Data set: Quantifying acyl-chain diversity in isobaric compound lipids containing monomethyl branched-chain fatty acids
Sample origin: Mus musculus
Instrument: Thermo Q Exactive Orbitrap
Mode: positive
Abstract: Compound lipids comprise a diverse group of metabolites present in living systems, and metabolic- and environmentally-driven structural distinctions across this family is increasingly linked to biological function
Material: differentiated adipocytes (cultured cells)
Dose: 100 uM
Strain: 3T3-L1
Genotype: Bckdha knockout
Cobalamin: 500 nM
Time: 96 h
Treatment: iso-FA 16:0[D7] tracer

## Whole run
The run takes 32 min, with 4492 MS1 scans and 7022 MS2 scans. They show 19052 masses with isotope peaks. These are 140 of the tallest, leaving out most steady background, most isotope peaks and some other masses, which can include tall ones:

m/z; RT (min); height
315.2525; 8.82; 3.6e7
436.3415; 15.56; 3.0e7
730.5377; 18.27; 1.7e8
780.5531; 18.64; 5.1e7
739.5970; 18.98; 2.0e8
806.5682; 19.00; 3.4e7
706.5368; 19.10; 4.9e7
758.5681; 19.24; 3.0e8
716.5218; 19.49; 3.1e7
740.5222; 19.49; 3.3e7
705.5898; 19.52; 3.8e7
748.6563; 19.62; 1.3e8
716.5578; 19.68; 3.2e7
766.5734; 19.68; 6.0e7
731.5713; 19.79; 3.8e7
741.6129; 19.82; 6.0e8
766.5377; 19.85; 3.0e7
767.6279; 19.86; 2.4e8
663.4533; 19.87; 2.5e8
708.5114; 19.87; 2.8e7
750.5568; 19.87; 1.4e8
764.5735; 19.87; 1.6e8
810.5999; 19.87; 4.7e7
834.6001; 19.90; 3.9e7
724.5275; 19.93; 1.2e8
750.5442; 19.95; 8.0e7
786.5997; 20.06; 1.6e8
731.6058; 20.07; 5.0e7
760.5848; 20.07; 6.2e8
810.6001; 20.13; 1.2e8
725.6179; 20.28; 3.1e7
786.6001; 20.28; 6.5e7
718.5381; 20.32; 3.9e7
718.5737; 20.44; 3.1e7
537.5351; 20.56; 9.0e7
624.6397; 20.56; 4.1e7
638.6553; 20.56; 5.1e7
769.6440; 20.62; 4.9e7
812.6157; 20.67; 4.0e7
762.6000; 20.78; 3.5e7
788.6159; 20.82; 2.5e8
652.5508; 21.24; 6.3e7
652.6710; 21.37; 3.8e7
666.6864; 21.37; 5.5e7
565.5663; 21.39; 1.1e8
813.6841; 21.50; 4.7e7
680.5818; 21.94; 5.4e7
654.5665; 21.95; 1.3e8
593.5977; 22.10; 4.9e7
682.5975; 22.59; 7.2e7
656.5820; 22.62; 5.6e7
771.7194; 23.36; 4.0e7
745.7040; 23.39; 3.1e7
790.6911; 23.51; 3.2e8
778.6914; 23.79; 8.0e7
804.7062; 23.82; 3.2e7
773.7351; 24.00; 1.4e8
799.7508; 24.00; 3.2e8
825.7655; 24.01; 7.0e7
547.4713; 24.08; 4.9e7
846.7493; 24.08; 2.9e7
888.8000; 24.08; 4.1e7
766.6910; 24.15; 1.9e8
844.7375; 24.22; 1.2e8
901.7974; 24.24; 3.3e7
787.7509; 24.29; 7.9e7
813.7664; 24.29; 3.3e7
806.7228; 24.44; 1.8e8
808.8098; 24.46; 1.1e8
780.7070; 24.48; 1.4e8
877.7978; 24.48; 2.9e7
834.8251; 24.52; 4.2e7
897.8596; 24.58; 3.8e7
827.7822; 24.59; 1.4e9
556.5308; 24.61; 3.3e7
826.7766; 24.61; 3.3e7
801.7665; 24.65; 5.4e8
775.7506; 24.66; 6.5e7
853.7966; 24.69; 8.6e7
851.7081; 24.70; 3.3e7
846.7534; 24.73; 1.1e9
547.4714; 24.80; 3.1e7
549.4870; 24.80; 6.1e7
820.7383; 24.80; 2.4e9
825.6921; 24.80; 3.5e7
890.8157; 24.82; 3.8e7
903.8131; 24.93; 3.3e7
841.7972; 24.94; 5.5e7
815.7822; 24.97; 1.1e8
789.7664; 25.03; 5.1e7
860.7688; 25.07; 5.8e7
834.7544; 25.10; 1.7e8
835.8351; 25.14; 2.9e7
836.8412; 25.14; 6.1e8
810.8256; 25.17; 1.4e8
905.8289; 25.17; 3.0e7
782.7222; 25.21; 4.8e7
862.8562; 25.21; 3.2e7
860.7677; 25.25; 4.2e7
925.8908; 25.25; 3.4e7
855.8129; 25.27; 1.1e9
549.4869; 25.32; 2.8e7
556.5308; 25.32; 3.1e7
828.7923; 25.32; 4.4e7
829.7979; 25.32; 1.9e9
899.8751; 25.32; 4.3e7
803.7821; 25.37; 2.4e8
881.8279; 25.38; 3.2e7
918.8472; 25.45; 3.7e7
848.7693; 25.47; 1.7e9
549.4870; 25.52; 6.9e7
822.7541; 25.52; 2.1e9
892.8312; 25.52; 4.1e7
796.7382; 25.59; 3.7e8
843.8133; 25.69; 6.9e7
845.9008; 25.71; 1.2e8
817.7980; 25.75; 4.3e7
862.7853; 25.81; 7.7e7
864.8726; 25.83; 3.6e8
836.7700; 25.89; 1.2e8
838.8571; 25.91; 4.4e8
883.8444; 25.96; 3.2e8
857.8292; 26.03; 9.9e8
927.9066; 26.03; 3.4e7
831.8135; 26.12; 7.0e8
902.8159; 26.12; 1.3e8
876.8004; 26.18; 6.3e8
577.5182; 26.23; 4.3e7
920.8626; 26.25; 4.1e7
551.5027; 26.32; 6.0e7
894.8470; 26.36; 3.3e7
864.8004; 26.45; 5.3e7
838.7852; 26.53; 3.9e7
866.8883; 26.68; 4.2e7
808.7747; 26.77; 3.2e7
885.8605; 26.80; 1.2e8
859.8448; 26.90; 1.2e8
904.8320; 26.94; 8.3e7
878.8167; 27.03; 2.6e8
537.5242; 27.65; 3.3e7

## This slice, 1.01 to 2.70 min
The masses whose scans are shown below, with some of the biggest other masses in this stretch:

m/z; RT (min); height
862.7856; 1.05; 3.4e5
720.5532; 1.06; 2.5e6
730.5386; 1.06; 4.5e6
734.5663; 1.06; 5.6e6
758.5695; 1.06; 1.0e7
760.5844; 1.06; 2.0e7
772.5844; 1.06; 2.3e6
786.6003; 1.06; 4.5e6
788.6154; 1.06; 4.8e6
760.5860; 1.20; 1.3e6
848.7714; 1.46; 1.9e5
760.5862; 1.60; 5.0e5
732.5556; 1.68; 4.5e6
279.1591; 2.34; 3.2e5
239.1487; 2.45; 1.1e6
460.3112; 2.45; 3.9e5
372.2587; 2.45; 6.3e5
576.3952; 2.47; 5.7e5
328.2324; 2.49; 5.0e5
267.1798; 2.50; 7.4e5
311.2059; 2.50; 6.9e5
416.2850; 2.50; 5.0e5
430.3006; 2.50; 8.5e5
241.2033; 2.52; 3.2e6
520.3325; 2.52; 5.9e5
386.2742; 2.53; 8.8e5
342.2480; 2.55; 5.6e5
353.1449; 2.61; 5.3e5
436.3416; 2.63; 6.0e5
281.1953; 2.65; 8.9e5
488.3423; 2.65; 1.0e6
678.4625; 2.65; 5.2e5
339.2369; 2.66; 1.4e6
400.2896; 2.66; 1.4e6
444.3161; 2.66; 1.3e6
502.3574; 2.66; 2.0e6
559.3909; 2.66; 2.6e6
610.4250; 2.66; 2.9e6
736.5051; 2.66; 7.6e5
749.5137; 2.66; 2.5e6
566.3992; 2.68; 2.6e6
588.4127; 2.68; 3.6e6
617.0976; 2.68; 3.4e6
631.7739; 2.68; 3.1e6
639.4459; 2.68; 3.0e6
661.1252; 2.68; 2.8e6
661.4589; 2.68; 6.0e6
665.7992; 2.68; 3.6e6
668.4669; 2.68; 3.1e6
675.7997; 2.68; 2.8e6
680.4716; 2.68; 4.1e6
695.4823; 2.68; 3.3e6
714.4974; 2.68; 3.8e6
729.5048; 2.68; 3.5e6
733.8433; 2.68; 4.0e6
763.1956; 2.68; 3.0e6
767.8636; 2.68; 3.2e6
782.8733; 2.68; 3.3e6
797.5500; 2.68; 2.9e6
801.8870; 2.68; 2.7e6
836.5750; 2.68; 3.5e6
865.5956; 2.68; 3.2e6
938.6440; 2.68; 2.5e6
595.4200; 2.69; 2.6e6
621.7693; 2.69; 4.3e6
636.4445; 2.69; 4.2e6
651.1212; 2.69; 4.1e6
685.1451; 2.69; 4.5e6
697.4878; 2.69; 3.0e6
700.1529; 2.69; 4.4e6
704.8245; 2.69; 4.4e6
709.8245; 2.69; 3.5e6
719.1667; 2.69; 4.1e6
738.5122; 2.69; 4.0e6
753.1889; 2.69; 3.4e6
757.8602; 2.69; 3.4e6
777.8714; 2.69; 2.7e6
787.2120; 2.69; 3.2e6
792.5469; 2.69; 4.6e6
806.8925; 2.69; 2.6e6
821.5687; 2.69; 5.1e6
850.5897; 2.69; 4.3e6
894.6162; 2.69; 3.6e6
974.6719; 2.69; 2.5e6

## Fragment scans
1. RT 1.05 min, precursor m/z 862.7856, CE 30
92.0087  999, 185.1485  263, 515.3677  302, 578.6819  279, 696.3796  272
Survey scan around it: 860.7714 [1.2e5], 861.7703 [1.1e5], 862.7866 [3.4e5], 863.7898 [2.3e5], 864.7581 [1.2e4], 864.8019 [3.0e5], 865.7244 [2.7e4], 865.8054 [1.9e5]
Ion formula probably C54H104NO6+. Much of the strong signal is not assigned to this ion.

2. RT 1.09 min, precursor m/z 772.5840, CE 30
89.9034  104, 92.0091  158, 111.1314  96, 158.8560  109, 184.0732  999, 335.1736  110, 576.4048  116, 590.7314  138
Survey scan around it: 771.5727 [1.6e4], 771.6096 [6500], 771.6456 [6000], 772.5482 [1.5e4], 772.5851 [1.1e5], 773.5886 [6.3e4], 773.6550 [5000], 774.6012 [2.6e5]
Ion formula probably C43H83NO8P+. (p = 0.81). Class: Glycerophospholipids.
Fragment ions:
184.0732 = C5H15NO4P+

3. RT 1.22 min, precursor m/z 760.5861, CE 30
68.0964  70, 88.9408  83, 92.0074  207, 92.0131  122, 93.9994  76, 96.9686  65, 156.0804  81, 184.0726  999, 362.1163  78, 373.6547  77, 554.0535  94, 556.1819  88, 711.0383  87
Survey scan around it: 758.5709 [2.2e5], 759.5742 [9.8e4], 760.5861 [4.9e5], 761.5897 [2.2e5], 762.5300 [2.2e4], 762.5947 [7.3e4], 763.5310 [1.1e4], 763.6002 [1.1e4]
Lipid: PC 34:1 (C42H82NO8P, [M+H]+).
Fragment ions:
96.9686 = H2O4P+
156.0804 = C11H10N+
184.0726 = C5H15NO4P+

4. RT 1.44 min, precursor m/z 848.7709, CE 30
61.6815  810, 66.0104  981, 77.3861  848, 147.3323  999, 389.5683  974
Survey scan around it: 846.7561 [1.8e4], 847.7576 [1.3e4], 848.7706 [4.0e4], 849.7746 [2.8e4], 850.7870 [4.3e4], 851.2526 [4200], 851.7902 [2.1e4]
Ion formula C53H102NO6+; adduct and structure open. A better scan would help confirm this. Much of the strong signal is not assigned to this ion.

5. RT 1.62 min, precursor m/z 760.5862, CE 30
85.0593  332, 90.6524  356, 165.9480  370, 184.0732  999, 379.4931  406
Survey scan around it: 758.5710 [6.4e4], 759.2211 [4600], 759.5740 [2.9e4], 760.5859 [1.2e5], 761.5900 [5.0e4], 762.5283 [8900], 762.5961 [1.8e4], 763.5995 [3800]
Likely formula C42H82NO8P ([M+H]+, ion C42H83NO8P+). Much of the strong signal is not assigned to this ion.

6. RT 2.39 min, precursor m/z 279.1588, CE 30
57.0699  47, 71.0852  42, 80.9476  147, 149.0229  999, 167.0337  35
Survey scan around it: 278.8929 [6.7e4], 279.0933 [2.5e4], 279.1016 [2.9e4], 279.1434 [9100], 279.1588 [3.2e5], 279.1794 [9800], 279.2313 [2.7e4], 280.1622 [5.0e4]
Likely formula C16H22O4 ([M+H]+, ion C16H23O4+). (p = 0.97). Class: Benzene and substituted derivatives.
Fragment ions:
57.0699 = C4H9+
71.0852 = C5H11+
149.0229 = C8H5O3+

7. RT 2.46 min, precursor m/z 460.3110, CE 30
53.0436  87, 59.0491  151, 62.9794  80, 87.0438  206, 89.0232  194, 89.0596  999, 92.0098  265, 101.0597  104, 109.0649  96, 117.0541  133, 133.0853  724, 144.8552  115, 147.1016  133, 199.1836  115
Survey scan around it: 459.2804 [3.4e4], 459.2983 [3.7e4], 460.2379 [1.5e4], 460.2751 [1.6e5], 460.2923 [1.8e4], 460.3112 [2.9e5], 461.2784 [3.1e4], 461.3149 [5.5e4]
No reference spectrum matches. No formula scored well. Fragments with one fitting formula: 147.1016 C7H15O3+, 133.0853 C6H13O3+, 117.0541 C5H9O3+, 109.0649 C7H9O+, 101.0597 C5H9O2+, 89.0596 C4H9O2+, 89.0232 C3H5O3+, 87.0438 C4H7O2+, 59.0491 C3H7O+.

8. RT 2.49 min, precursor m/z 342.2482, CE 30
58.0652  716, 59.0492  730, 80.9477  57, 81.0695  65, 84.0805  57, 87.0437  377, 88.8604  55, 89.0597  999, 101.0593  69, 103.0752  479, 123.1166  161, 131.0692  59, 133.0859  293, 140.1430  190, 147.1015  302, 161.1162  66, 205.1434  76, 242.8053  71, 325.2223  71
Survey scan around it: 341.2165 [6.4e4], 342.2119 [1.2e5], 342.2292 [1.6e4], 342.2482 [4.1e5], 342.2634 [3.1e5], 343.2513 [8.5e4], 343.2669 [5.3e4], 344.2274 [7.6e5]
Ion formula C15H36NO7+; adduct and structure open. (p = 0.98). Class: Organooxygen compounds.
Fragment ions:
59.0492 = C3H7O+
81.0695 = C6H9+
87.0437 = C4H7O2+
89.0597 = C4H9O2+
101.0593 = C5H9O2+
103.0752 = C5H11O2+
123.1166 = C9H15+
131.0692 = C6H11O3+
133.0859 = C6H13O3+
147.1015 = C7H15O3+
161.1162 = C8H17O3+
325.2223 = C15H33O7+ (loss of NH3)

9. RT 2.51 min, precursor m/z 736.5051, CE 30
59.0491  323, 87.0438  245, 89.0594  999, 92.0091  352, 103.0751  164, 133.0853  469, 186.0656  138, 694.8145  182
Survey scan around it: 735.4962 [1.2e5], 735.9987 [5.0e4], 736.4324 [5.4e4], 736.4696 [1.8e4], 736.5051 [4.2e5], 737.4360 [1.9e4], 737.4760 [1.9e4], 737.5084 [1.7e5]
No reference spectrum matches. No formula scored well. Fragments with one fitting formula: 133.0853 C6H13O3+, 103.0751 C5H11O2+, 89.0594 C4H9O2+, 87.0438 C4H7O2+, 59.0491 C3H7O+.

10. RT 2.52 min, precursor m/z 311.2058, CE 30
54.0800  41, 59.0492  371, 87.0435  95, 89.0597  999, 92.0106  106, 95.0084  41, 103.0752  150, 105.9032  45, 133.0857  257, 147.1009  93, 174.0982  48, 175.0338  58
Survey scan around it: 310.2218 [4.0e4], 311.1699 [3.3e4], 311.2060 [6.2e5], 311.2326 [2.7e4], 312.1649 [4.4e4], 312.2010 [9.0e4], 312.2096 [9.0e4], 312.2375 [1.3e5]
Likely formula C14H30O7 ([M+H]+, ion C14H31O7+). (p = 0.97). Class: Organooxygen compounds.
Ranked candidates for C14H30O7 [M+H]+:
CC(O)COC(C)COCCOCCOCCOCCO (in silico) (0.08)
CC(CO)OCC(C)OCCOCCOCCOCCO (in silico) (0.07)
CC(O)COCCOCCOCCOCCOCC(C)O (in silico) (0.03)
something else (0.82)
Fragment ions:
59.0492 = C3H7O+
87.0435 = C4H7O2+
89.0597 = C4H9O2+
103.0752 = C5H11O2+
133.0857 = C6H13O3+
147.1009 = C7H15O3+

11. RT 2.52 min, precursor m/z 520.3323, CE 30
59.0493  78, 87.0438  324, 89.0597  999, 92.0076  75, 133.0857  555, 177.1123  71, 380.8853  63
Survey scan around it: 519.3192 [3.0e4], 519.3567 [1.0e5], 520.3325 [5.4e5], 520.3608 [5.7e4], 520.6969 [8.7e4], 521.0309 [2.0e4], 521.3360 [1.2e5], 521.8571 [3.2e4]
Best structure, with high confidence: undecaethylene glycol, OCCOCCOCCOCCOCCOCCOCCOCCOCCOCCOCCO (C22H46O12, [M+NH4]+). (p = 0.94). Class: Organooxygen compounds.
Ranked candidates for C22H46O12 [M+NH4]+:
undecaethylene glycol, OCCOCCOCCOCCOCCOCCOCCOCCOCCOCCOCCO (0.94)
something else (0.06)
Fragment ions:
59.0493 = C3H7O+
87.0438 = C4H7O2+
89.0597 = C4H9O2+ (*CCOCCO)
133.0857 = C6H13O3+ (*CCOCCOCCO)
177.1123 = C8H17O4+ (*CCOCCOCCOCCO)

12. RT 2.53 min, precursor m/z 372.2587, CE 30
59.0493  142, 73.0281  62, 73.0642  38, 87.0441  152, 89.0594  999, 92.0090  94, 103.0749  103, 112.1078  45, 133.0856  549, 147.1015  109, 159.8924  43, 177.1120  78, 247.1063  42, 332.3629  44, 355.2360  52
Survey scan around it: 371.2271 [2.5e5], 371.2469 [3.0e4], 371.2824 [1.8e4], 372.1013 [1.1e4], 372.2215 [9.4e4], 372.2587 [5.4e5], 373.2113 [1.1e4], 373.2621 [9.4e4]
Likely formula C16H34O8 ([M+NH4]+, ion C16H38NO8+). (p = 0.98). Class: Organooxygen compounds.
Ranked candidates for C16H34O8 [M+NH4]+:
COCCOCCOCCOCCOCCOCCOCCOC (0.08)
CC(O)COC(C)COCCOCCOCCOCCOCCO (in silico) (0.06)
OCCCOCCOCCOCCOCCOCCOCCCO (0.04)
something else (0.82)
Fragment ions:
59.0493 = C3H7O+
73.0281 = C3H5O2+
87.0441 = C4H7O2+
89.0594 = C4H9O2+
103.0749 = C5H11O2+
133.0856 = C6H13O3+
147.1015 = C7H15O3+
177.1120 = C8H17O4+

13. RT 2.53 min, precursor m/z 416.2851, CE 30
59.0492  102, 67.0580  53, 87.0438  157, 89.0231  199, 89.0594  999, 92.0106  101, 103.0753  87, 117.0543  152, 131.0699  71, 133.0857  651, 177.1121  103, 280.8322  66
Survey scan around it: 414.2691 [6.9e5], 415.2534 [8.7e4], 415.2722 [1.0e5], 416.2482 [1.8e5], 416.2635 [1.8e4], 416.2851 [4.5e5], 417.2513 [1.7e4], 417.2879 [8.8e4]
Likely formula C18H38O9 ([M+NH4]+, ion C18H42NO9+). (p = 0.96).
Fragment ions:
59.0492 = C3H7O+
87.0438 = C4H7O2+
89.0231 = C3H5O3+
89.0594 = C4H9O2+
103.0753 = C5H11O2+
117.0543 = C5H9O3+
131.0699 = C6H11O3+
133.0857 = C6H13O3+
177.1121 = C8H17O4+

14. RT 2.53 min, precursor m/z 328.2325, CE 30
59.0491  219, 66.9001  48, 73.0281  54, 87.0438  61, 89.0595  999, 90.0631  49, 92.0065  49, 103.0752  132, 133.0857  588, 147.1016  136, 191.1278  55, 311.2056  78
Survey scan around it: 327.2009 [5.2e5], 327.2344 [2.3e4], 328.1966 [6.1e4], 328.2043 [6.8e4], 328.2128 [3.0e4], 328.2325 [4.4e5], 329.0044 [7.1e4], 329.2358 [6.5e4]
Comes out with scan 10, and the two masses fit one molecule, C14H30O7, as [M+H]+ there and [M+NH4]+ here. [M+NH4]+ of C14H30O7; best candidate, uncertain: COCCOCCOCCOCCOCCOCCOC. (p = 0.60). Class: Organooxygen compounds.
Ranked candidates for C14H30O7 [M+NH4]+:
COCCOCCOCCOCCOCCOCCOC (0.60)
something else (0.40)
Fragment ions:
59.0491 = C3H7O+
73.0281 = C3H5O2+
87.0438 = C4H7O2+
89.0595 = C4H9O2+
103.0752 = C5H11O2+
133.0857 = C6H13O3+
147.1016 = C7H15O3+
311.2056 = C14H31O7+ (loss of NH3)

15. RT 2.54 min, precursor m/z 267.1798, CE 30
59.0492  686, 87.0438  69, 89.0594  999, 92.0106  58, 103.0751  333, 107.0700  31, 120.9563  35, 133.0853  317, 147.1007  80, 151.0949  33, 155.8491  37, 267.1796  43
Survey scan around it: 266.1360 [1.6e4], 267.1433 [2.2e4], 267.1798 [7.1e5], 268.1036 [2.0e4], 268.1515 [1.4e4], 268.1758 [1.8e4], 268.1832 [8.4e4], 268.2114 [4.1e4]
Likely formula C12H26O6 ([M+H]+, ion C12H27O6+). (p = 1.00). Class: Organooxygen compounds.
Ranked candidates for C12H26O6 [M+H]+:
CC(O)COCCOCCOCCOCC(C)O (0.08)
CC(CO)OCCOCCOCCOC(C)CO (0.05)
OCCCOCCOCCOCCOCCCO (0.05)
CC(CO)OCC(C)OCCOCCOCCO (in silico) (0.04)
CC(O)COC(C)COCCOCCOCCO (in silico) (0.03)
something else (0.75)
Fragment ions:
59.0492 = C3H7O+
87.0438 = C4H7O2+
89.0594 = C4H9O2+
103.0751 = C5H11O2+
133.0853 = C6H13O3+
147.1007 = C7H15O3+
267.1796 = C12H27O6+ precursor

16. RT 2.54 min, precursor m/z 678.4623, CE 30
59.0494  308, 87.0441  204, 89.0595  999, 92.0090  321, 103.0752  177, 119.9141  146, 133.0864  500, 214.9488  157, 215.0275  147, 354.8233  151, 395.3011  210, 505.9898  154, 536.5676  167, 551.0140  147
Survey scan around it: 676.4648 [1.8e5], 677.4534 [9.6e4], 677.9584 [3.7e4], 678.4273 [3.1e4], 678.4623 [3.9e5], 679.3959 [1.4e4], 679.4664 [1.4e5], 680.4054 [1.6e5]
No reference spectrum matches. No formula scored well. Fragments with one fitting formula: 103.0752 C5H11O2+, 89.0595 C4H9O2+, 87.0441 C4H7O2+, 59.0494 C3H7O+.

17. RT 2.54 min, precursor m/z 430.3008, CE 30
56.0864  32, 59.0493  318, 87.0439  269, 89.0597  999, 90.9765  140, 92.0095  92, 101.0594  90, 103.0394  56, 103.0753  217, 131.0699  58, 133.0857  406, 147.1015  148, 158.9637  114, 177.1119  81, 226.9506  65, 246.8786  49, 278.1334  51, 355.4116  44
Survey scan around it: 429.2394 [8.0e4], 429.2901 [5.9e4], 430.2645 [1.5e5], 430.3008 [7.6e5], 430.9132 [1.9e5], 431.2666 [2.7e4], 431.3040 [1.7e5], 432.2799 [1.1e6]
Likely formula C19H40O9 ([M+NH4]+, ion C19H44NO9+). (p = 0.97). Class: Organooxygen compounds.
Fragment ions:
59.0493 = C3H7O+
87.0439 = C4H7O2+
89.0597 = C4H9O2+
101.0594 = C5H9O2+
103.0394 = C4H7O3+
103.0753 = C5H11O2+
131.0699 = C6H11O3+
133.0857 = C6H13O3+
147.1015 = C7H15O3+
177.1119 = C8H17O4+

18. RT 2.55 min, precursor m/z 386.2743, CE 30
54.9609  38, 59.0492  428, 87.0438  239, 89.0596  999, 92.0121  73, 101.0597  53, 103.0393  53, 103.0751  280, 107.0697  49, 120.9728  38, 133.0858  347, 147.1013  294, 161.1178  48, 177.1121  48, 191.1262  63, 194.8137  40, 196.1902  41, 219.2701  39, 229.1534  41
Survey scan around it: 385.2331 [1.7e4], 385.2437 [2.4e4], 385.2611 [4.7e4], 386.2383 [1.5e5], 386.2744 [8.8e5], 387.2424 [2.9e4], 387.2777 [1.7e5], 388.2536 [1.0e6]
Likely formula C17H36O8 ([M+NH4]+, ion C17H40NO8+). (p = 0.98). Class: Organooxygen compounds.
Fragment ions:
59.0492 = C3H7O+
87.0438 = C4H7O2+
89.0596 = C4H9O2+
101.0597 = C5H9O2+
103.0393 = C4H7O3+
103.0751 = C5H11O2+
107.0697 = C4H11O3+
133.0858 = C6H13O3+
147.1013 = C7H15O3+
177.1121 = C8H17O4+

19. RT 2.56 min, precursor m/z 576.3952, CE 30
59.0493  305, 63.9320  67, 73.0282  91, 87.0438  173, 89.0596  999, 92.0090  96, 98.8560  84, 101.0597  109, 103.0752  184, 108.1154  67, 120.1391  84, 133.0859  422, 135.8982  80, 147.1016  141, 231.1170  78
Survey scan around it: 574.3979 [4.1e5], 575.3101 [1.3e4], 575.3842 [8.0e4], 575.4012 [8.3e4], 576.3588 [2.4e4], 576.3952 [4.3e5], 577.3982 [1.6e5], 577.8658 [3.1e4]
Likely formula C26H54O12 ([M+NH4]+, ion C26H58NO12+). (p = 0.96). Class: Organooxygen compounds.
Ranked candidates for C26H54O12 [M+NH4]+:
COCCOCCOCCOCCOCCOCCOCCOCCOCCOCCOCCOC(C)C (0.21)
CCCOCCOCCOCCOCCOCCOCCOCCOCCOCCOCCOCCOC (0.09)
CCCOCCOCCOCCOCC(COCCOCCOCCOC)OCCOCCOCCOC (0.04)
something else (0.66)
Fragment ions:
59.0493 = C3H7O+
73.0282 = C3H5O2+
87.0438 = C4H7O2+
89.0596 = C4H9O2+
101.0597 = C5H9O2+
103.0752 = C5H11O2+
133.0859 = C6H13O3+
147.1016 = C7H15O3+
231.1170 = C18H15+

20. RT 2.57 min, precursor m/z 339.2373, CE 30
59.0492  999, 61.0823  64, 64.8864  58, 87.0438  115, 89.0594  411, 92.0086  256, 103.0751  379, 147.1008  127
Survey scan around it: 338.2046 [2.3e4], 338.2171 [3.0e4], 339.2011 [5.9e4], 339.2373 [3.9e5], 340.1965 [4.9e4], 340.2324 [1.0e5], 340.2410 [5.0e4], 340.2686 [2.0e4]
Likely formula C16H34O7 ([M+H]+, ion C16H35O7+). (p = 0.96). Class: Organooxygen compounds.
Fragment ions:
59.0492 = C3H7O+
87.0438 = C4H7O2+
89.0594 = C4H9O2+
103.0751 = C5H11O2+
147.1008 = C7H15O3+

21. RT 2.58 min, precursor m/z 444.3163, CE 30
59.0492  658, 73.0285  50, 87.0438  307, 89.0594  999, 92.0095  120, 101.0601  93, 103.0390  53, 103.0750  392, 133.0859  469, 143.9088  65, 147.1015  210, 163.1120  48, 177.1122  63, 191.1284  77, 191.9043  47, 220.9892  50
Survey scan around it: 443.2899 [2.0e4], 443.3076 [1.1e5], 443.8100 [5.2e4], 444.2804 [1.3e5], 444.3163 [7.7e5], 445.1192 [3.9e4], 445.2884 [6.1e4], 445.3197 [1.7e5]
Likely formula C20H42O9 ([M+NH4]+, ion C20H46NO9+). (p = 0.97). Class: Organooxygen compounds.
Fragment ions:
59.0492 = C3H7O+
73.0285 = C3H5O2+
87.0438 = C4H7O2+
89.0594 = C4H9O2+
101.0601 = C5H9O2+
103.0390 = C4H7O3+
103.0750 = C5H11O2+
133.0859 = C6H13O3+
147.1015 = C7H15O3+
163.1120 = C11H15O+
177.1122 = C8H17O4+

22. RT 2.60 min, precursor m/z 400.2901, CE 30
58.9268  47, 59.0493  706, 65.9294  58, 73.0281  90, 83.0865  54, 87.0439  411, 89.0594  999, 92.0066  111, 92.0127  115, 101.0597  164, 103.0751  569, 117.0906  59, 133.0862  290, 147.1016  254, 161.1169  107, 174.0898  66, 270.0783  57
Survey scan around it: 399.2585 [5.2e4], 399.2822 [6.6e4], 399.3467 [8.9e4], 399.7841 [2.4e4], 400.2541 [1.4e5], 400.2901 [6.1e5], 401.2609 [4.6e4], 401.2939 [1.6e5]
Likely formula C18H38O8 ([M+NH4]+, ion C18H42NO8+). (p = 0.97). Class: Organooxygen compounds.
Fragment ions:
59.0493 = C3H7O+
73.0281 = C3H5O2+
87.0439 = C4H7O2+
89.0594 = C4H9O2+
101.0597 = C5H9O2+
103.0751 = C5H11O2+
117.0906 = C6H13O2+
133.0862 = C6H13O3+
147.1016 = C7H15O3+
161.1169 = C8H17O3+

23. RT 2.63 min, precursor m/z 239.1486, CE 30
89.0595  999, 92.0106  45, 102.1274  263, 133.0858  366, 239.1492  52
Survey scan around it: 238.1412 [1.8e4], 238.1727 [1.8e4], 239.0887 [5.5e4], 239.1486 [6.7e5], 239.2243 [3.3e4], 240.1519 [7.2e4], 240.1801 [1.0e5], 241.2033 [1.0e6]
[M+H]+ of C10H22O6, probably pentaethylene glycol, OCCOCCOCCOCCOCCO. (p = 0.88). Class: Organooxygen compounds.
Ranked candidates for C10H22O6 [M+H]+:
pentaethylene glycol, OCCOCCOCCOCCOCCO (0.88)
something else (0.12)
Fragment ions:
89.0595 = C4H9O2+ (*CCOCCO)
133.0858 = C6H13O3+ (*CCOCCOCCO)
239.1492 = C10H23O6+ precursor

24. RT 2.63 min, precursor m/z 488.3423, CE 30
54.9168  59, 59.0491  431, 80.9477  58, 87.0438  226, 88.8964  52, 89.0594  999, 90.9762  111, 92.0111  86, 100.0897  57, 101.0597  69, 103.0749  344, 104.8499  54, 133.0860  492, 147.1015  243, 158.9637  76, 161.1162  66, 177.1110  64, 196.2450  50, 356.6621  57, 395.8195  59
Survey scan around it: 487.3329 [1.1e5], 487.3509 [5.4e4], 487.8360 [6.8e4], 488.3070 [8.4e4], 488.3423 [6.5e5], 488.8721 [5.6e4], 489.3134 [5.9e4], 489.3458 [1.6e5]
Likely formula C22H46O10 ([M+NH4]+, ion C22H50NO10+). (p = 0.97). Class: Organooxygen compounds.
Ranked candidates for C22H46O10 [M+NH4]+:
CCCOCCOCCOCCOCCOCCOCCOCCOCCOCCOC (0.28)
COCCOCCOCCOCCOCCOCCOCCOCCOCCOC(C)C (0.11)
something else (0.61)
Fragment ions:
59.0491 = C3H7O+
87.0438 = C4H7O2+
89.0594 = C4H9O2+
101.0597 = C5H9O2+
103.0749 = C5H11O2+
133.0860 = C6H13O3+
147.1015 = C7H15O3+
161.1162 = C8H17O3+
177.1110 = C8H17O4+

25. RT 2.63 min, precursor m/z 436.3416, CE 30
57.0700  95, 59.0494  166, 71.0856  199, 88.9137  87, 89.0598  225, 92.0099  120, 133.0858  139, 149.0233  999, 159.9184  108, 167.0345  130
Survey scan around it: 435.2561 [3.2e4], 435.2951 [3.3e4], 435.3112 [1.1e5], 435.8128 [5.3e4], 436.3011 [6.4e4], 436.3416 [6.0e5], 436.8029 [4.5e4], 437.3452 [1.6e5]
Likely formula C26H42O4 ([M+NH4]+, ion C26H46NO4+). (p = 0.88). Class: Benzene and substituted derivatives.
Ranked candidates for C26H42O4 [M+NH4]+:
Dinonyl phthalate, CCCCCCCCCOC(=O)c1ccccc1C(=O)OCCCCCCCCC (0.11)
Octyl decyl phthalate, CCCCCCCCCCOC(=O)c1ccccc1C(=O)OCCCCCCCC (0.05)
1-O-heptyl 2-O-undecyl benzene-1,2-dicarboxylate, CCCCCCCCCCCOC(=O)c1ccccc1C(=O)OCCCCCCC (0.04)
bis(2-ethylheptyl) benzene-1,2-dicarboxylate, CCCCCC(CC)COC(=O)c1ccccc1C(=O)OCC(CC)CCCCC (0.03)
something else (0.77)
Fragment ions:
57.0700 = C4H9+
59.0494 = C3H7O+
71.0856 = C5H11+
149.0233 = C8H5O3+

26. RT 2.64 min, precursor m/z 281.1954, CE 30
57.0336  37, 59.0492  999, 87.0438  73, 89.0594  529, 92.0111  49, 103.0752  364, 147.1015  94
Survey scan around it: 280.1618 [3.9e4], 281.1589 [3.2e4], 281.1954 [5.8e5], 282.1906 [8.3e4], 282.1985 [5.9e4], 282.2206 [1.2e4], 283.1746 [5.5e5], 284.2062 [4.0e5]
Likely formula C13H28O6 ([M+H]+, ion C13H29O6+). (p = 0.99). Class: Organooxygen compounds.
Fragment ions:
59.0492 = C3H7O+
87.0438 = C4H7O2+
89.0594 = C4H9O2+
103.0752 = C5H11O2+
147.1015 = C7H15O3+

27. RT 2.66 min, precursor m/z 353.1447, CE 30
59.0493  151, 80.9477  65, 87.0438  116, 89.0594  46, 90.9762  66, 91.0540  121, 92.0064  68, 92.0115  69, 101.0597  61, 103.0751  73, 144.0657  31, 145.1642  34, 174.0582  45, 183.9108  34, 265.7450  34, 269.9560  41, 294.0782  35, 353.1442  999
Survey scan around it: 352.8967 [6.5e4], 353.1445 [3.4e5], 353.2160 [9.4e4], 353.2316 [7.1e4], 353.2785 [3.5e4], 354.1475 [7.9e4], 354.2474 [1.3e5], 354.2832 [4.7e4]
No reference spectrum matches. No formula scored well. Fragments with one fitting formula: 144.0657 C6H10NO3+, 103.0751 C5H11O2+, 101.0597 C5H9O2+, 91.0540 C7H7+, 89.0594 C4H9O2+, 87.0438 C4H7O2+, 59.0493 C3H7O+.

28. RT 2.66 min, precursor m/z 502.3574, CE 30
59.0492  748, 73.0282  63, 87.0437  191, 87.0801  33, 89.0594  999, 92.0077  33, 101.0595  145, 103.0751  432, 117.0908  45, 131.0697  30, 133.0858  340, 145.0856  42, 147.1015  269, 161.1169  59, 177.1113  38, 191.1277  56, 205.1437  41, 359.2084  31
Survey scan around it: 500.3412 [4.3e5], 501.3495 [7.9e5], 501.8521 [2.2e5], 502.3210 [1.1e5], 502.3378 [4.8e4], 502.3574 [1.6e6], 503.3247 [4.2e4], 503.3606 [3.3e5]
Likely formula C23H48O10 ([M+NH4]+, ion C23H52NO10+). (p = 0.97). Class: Organooxygen compounds.
Ranked candidates for C23H48O10 [M+NH4]+:
CCCCOCCOCCOCCOCCOCCOCCOCCOCCOCCOC (0.20)
something else (0.80)
Fragment ions:
59.0492 = C3H7O+
73.0282 = C3H5O2+
87.0437 = C4H7O2+
89.0594 = C4H9O2+
101.0595 = C5H9O2+
103.0751 = C5H11O2+
117.0908 = C6H13O2+
133.0858 = C6H13O3+
145.0856 = C7H13O3+
147.1015 = C7H15O3+
161.1169 = C8H17O3+
191.1277 = C9H19O4+
205.1437 = C10H21O4+

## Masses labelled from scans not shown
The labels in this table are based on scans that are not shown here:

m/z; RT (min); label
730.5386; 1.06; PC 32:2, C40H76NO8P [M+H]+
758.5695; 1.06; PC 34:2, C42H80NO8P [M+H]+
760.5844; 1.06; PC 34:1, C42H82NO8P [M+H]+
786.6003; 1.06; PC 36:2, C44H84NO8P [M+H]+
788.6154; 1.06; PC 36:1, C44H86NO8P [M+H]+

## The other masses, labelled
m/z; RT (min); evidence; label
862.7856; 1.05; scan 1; tentatively C54H104NO6+ (the spectrum may be mixed)
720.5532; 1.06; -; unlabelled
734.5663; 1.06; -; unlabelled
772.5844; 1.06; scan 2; tentatively C43H83NO8P+
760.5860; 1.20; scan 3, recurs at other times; PC 34:1, C42H82NO8P [M+H]+ (perhaps background, or a peak's tail)
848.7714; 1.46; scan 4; probably C53H102NO6+ (the spectrum may be mixed)
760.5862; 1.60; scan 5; probably C42H82NO8P [M+H]+ (the spectrum may be mixed)
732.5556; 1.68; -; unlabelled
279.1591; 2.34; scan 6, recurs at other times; probably C16H22O4 [M+H]+ (perhaps background, or a peak's tail)
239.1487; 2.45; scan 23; likely pentaethylene glycol, C10H22O6 [M+H]+, usually a lab contaminant
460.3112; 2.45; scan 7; unlabelled
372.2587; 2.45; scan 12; probably C16H34O8 [M+NH4]+
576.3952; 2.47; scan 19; probably C26H54O12 [M+NH4]+
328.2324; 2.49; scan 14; tentatively COCCOCCOCCOCCOCCOCCOC, C14H30O7 [M+NH4]+, usually a lab contaminant
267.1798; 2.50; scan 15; probably C12H26O6 [M+H]+
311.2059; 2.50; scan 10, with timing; probably [M+H]+ of the molecule that gives 328.2324 (tentatively COCCOCCOCCOCCOCCOCCOC), usually a lab contaminant
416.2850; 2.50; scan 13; probably C18H38O9 [M+NH4]+
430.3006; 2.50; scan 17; probably C19H40O9 [M+NH4]+
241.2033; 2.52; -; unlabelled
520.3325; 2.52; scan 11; undecaethylene glycol, C22H46O12 [M+NH4]+, usually a lab contaminant
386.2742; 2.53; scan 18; probably C17H36O8 [M+NH4]+
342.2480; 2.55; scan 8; C15H36NO7+
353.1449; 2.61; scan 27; unlabelled
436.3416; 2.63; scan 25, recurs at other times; probably C26H42O4 [M+NH4]+ (perhaps background, or a peak's tail)
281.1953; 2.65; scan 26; probably C13H28O6 [M+H]+
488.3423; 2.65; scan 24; probably C22H46O10 [M+NH4]+
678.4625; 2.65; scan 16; unlabelled
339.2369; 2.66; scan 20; probably C16H34O7 [M+H]+
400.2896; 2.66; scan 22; probably C18H38O8 [M+NH4]+
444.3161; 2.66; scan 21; probably C20H42O9 [M+NH4]+
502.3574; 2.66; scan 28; probably C23H48O10 [M+NH4]+
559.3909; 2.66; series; probably an ethoxylated polymer, one of a series with steps of C2H4O
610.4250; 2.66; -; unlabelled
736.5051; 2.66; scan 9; unlabelled
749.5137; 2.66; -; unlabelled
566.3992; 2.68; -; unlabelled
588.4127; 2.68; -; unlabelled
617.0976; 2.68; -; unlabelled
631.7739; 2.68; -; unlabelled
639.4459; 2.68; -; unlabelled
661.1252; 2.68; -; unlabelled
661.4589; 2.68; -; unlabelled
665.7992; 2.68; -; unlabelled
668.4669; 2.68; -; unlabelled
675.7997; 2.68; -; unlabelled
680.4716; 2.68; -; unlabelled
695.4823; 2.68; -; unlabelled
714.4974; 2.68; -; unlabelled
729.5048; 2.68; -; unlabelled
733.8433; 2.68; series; probably an ethoxylated polymer, one of a series with steps of C2H4O
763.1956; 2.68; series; probably an ethoxylated polymer, one of a series with steps of C2H4O
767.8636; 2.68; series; probably an ethoxylated polymer, one of a series with steps of C2H4O
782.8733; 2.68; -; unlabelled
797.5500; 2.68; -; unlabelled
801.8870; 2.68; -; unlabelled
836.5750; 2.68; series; probably an ethoxylated polymer, one of a series with steps of C2H4O
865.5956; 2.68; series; probably an ethoxylated polymer, one of a series with steps of C2H4O
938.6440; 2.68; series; probably an ethoxylated polymer, one of a series with steps of C2H4O
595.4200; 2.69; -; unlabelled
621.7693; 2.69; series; probably an ethoxylated polymer, one of a series with steps of C2H4O
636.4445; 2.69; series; probably an ethoxylated polymer, one of a series with steps of C2H4O
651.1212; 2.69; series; probably an ethoxylated polymer, one of a series with steps of C2H4O
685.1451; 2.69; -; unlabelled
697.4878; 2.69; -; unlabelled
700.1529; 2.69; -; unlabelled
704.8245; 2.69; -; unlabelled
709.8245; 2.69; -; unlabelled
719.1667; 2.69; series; probably an ethoxylated polymer, one of a series with steps of C2H4O
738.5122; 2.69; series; probably an ethoxylated polymer, one of a series with steps of C2H4O
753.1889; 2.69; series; probably an ethoxylated polymer, one of a series with steps of C2H4O
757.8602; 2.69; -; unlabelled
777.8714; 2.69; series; probably an ethoxylated polymer, one of a series with steps of C2H4O
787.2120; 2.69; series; probably an ethoxylated polymer, one of a series with steps of C2H4O
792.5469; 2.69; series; probably an ethoxylated polymer, one of a series with steps of C2H4O
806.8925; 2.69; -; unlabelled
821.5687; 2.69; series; probably an ethoxylated polymer, one of a series with steps of C2H4O
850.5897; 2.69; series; probably an ethoxylated polymer, one of a series with steps of C2H4O
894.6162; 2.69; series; probably an ethoxylated polymer, one of a series with steps of C2H4O
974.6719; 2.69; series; probably an ethoxylated polymer, one of a series with steps of C2H4O

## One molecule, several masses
- At 2.49 min, 2 masses probably come from one molecule, tentatively COCCOCCOCCOCCOCCOCCOC (C14H30O7), usually a lab contaminant: 328.2324 [M+NH4]+ and 311.2059 [M+H]+.